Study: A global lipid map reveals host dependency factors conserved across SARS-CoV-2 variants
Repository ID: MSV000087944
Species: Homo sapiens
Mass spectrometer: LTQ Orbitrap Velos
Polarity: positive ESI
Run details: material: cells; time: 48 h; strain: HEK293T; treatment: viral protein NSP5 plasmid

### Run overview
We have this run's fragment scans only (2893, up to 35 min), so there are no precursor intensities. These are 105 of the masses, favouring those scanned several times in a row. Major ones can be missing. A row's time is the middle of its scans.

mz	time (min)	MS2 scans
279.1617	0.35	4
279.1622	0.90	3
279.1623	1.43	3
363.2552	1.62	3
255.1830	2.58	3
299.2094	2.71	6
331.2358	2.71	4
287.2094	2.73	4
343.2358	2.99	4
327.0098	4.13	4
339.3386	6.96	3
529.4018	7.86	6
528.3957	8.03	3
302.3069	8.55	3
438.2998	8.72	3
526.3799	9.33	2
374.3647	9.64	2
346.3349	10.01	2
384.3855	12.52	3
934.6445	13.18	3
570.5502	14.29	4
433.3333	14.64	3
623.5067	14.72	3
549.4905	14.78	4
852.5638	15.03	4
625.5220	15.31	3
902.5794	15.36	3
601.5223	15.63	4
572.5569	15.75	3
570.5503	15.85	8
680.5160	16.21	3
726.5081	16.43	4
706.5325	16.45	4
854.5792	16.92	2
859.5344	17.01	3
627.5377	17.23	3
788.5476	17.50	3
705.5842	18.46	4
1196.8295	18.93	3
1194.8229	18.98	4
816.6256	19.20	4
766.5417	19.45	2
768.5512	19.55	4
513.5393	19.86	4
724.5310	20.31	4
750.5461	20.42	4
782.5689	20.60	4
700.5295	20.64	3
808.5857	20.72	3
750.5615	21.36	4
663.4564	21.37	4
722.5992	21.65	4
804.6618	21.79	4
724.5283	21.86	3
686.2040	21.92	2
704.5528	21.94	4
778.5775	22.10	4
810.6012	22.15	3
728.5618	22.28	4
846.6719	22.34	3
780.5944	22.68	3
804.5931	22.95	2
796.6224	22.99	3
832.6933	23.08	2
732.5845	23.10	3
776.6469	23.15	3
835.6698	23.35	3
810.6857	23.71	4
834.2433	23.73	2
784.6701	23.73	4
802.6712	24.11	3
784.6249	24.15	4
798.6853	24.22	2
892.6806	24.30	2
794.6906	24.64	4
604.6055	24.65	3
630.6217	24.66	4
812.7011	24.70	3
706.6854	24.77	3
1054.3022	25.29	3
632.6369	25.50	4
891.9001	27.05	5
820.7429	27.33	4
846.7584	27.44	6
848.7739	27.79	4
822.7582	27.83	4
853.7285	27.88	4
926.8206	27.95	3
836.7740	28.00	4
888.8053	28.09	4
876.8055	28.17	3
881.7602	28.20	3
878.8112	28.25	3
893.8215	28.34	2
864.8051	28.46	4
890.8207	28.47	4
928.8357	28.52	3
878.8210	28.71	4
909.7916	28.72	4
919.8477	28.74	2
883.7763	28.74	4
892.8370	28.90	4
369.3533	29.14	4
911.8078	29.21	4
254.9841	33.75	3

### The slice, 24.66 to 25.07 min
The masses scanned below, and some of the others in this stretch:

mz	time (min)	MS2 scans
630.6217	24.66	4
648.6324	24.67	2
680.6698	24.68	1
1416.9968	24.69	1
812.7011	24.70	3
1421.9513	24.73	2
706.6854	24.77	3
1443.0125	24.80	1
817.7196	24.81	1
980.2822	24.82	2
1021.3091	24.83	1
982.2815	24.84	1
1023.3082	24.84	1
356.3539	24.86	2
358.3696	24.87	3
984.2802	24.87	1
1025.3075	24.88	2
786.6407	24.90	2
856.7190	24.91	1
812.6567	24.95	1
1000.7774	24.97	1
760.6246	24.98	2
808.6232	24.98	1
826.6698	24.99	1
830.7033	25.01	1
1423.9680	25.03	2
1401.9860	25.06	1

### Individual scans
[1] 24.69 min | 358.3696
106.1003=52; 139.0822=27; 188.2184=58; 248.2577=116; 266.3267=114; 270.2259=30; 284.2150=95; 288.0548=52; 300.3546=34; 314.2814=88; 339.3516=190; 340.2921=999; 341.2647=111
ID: Ion formula probably C22H48NO2+. Much of the strong signal is not assigned to this ion.

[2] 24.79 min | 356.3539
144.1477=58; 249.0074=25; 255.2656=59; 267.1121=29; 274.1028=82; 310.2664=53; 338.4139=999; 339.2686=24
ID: The ion is C22H46NO2+. Much of the strong signal is not assigned to this ion.

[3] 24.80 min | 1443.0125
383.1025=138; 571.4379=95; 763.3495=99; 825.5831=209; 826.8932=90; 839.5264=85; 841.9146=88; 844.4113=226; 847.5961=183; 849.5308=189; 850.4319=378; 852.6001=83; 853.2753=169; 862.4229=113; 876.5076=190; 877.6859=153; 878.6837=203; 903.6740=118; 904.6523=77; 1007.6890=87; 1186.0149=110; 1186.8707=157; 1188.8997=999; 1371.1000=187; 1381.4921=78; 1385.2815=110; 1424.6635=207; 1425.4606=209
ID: Ion formula probably C79H146NO17P2+. Much of the strong signal is not assigned to this ion.

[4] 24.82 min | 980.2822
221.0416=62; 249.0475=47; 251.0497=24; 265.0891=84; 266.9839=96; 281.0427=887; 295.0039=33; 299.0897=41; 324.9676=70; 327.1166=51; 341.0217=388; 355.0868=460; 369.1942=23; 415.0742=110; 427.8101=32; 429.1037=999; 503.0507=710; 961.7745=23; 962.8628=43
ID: Likely siloxane background ion. This scan alone may not settle the call.

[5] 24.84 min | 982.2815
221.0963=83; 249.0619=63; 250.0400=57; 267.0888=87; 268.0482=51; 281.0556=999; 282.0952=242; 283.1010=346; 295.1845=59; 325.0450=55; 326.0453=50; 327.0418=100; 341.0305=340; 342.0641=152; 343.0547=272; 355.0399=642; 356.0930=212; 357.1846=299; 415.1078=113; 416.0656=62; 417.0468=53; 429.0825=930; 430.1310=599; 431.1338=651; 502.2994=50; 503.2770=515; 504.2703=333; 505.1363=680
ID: Likely siloxane background ion. This scan alone may not settle the call.

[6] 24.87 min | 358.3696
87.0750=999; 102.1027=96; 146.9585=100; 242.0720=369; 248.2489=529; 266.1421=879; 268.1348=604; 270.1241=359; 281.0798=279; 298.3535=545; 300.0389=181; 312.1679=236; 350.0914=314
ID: Ion formula probably C22H48NO2+. Much of the strong signal is not assigned to this ion.

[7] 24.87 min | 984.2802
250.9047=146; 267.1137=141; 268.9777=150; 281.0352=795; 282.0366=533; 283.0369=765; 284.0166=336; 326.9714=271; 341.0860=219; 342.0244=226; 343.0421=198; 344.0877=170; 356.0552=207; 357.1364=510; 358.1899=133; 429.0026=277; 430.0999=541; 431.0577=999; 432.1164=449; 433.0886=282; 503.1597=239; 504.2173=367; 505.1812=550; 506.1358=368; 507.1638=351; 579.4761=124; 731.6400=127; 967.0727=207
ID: Likely siloxane background ion. This scan alone may not settle the call.

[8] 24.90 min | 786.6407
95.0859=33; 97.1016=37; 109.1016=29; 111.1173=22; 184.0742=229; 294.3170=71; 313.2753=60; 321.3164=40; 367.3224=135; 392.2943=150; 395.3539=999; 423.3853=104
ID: A weak lead: PE O-40:2, C45H88NO7P, [M+H]+.
Peak assignments:
- 184.0742: C5H15NO4P+
- 294.3170: C20H40N+
- 313.2753: C19H37O3+
- 321.3164: C22H41O+
- 367.3224: C23H43O3+
- 392.2943: C20H43NO4P+
- 395.3539: C25H47O3+
- 423.3853: C27H51O3+

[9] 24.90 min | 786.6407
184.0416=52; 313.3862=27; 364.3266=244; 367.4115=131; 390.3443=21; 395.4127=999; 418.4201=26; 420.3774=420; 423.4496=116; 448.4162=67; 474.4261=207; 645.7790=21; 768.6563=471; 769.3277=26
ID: Ion formula probably C45H89NO7P+. This scan alone may not settle the call.
Peak assignments:
- 448.4162: C29H54NO2+

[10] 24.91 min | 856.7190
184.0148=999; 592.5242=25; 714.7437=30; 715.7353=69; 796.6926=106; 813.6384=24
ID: Ion formula probably C50H99NO7P+. This scan alone may not settle the call.
Peak assignments:
- 715.7353: C49H95O2+

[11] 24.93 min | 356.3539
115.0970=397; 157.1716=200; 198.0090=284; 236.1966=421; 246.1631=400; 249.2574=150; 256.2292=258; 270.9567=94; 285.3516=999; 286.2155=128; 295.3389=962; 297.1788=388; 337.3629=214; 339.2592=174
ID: The ion is C22H46NO2+. Much of the strong signal is not assigned to this ion.

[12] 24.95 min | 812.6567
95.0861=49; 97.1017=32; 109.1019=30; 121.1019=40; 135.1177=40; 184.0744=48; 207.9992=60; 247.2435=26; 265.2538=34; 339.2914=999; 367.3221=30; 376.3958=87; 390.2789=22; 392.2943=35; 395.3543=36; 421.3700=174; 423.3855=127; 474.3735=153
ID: Ion C47H91NO7P+, likely [M+H]+ of C47H90NO7P; structure open.
Peak assignments:
- 95.0861: C7H11+
- 121.1019: C9H13+
- 135.1177: C10H15+
- 184.0744: C5H15NO4P+
- 339.2914: C21H39O3+
- 376.3958: C26H50N+
- 421.3700: C27H49O3+
- 423.3855: C27H51O3+
- 474.3735: C26H53NO4P+

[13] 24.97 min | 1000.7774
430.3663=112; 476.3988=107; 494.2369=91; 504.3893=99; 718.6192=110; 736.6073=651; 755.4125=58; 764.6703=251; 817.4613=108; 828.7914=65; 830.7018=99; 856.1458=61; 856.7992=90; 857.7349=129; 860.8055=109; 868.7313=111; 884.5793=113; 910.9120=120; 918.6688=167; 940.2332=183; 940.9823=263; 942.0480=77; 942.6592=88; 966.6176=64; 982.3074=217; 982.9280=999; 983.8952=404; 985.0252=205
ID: Ion formula probably C60H107NO8P+. This scan alone may not settle the call.

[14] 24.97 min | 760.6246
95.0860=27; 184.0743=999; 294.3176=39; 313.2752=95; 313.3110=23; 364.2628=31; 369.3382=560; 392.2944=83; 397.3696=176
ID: [M+H]+ of PC O-35:1, C43H86NO7P (rule-based lipid annotation).
Peak assignments:
- 184.0743: C5H15NO4P+
- 313.2752: C19H37O3+
- 369.3382: C23H45O3+
- 392.2944: C20H43NO4P+
- 397.3696: C25H49O3+

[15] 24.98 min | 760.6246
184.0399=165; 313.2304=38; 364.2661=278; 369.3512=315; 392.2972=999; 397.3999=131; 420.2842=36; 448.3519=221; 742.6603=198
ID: Ion formula probably C43H87NO7P+. This scan alone may not settle the call.
Peak assignments:
- 364.2661: C25H34NO+
- 392.2972: C27H38NO+

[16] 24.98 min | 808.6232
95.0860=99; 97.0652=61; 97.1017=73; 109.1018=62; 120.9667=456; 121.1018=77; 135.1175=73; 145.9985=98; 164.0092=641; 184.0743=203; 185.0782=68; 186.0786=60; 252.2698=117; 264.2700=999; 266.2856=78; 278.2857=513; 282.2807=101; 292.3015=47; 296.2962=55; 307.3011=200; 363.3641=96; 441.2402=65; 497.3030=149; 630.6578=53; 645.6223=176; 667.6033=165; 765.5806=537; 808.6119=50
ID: Appears at about the same time as scan 8, and the two masses fit one molecule, C45H88NO7P, as [M+H]+ there and [M+Na]+ here. From this scan alone: Ion formula probably C47H87NO7P+. This scan alone may not settle the call.
Peak assignments:
- 95.0860: C7H11+
- 97.0652: C6H9O+
- 97.1017: C7H13+
- 109.1018: C8H13+
- 121.1018: C9H13+
- 135.1175: C10H15+
- 184.0743: C5H15NO4P+
- 252.2698: C17H34N+
- 264.2700: C18H34N+
- 266.2856: C18H36N+
- 278.2857: C19H36N+
- 282.2807: C18H36NO+
- 292.3015: C20H38N+
- 296.2962: C19H38NO+
- 307.3011: C21H39O+
- 363.3641: C25H47O+
- 630.6578: C43H84NO+
- 645.6223: C43H81O3+
- 667.6033: C45H79O3+
- 765.5806: C45H82O7P+ (C2H5N lost)

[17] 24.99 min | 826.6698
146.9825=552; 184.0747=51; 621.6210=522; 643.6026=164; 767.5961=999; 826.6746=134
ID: Ion C46H94NNaO7P+, likely [M+Na]+ of C46H94NO7P; structure open.
Peak assignments:
- 146.9825: C2H5NaO4P+
- 621.6210: C41H81O3+
- 643.6026: C41H80NaO3+
- 767.5961: C43H85NaO7P+ (C3H9N lost)
- 826.6746: precursor

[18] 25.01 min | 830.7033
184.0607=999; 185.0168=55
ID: Ion formula probably C48H97NO7P+.
Peak assignments:
- 184.0607: C8H10NO4+

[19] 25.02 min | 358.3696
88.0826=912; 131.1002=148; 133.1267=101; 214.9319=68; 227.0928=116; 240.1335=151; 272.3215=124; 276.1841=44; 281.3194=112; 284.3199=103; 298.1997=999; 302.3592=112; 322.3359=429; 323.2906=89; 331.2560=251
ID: Ion formula probably C22H48NO2+.

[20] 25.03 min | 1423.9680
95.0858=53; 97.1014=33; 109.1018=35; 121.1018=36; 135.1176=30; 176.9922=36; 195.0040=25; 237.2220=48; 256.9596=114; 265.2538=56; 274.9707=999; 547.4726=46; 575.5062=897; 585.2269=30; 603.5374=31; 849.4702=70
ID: A weak lead: CL 68:4, C77H142O17P2, [M+Na]+.
Peak assignments:
- 95.0858: C7H11+
- 237.2220: C16H29O+
- 256.9596: C3H8NaO8P2+
- 265.2538: C18H33O+
- 274.9707: C3H10NaO9P2+

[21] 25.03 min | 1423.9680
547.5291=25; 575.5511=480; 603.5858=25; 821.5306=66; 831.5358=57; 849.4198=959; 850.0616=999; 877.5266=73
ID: Ion formula probably C77H142NaO17P2+. This scan alone may not settle the call. Much of the strong signal is not assigned to this ion.

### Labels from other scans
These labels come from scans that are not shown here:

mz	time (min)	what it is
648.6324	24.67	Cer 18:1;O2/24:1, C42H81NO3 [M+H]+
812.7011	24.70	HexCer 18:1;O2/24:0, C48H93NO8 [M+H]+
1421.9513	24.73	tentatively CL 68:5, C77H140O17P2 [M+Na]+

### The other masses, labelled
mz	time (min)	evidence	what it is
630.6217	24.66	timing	probably [M+H-H2O]+ of the molecule that gives 648.6324 (Cer 18:1;O2/24:1)
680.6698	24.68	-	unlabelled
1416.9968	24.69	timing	probably [M+NH4]+ of the molecule that gives 1421.9513 (tentatively CL 68:5)
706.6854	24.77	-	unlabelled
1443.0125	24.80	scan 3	tentatively C79H146NO17P2+ (the spectrum may be mixed)
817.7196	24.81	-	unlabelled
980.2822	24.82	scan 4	probably a siloxane background ion
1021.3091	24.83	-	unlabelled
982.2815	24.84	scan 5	probably a siloxane background ion
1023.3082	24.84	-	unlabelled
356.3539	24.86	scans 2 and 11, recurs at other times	probably C22H46NO2+ (the spectrum may be mixed) (perhaps background, or a peak's tail)
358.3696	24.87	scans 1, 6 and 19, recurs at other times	tentatively C22H48NO2+ (the spectrum may be mixed) (perhaps background, or a peak's tail)
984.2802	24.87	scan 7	probably a siloxane background ion
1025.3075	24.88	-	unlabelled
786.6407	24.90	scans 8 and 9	tentatively PE O-40:2, C45H88NO7P [M+H]+
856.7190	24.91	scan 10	tentatively C50H99NO7P+
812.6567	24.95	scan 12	probably C47H90NO7P [M+H]+
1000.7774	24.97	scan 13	tentatively C60H107NO8P+
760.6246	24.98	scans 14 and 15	PC O-35:1, C43H86NO7P [M+H]+
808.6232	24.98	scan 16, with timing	tentatively C47H87NO7P+, though it may just be [M+Na]+ of the molecule that gives 786.6407 (tentatively PE O-40:2)
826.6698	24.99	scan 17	probably C46H94NO7P [M+Na]+
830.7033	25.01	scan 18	tentatively C48H97NO7P+
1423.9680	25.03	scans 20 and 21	tentatively CL 68:4, C77H142O17P2 [M+Na]+
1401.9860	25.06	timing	probably [M+H]+ of the molecule that gives 1423.9680 (tentatively CL 68:4)

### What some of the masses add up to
- At 24.67 min, 2 masses probably come from one molecule, Cer 18:1;O2/24:1 (C42H81NO3): 648.6324 [M+H]+ and 630.6217 [M+H-H2O]+.
- At 24.73 min, 2 masses probably come from one molecule, tentatively CL 68:5 (C77H140O17P2): 1421.9513 [M+Na]+ and 1416.9968 [M+NH4]+.
- At 25.03 min, 2 masses probably come from one molecule, tentatively CL 68:4 (C77H142O17P2): 1423.9680 [M+Na]+ and 1401.9860 [M+H]+.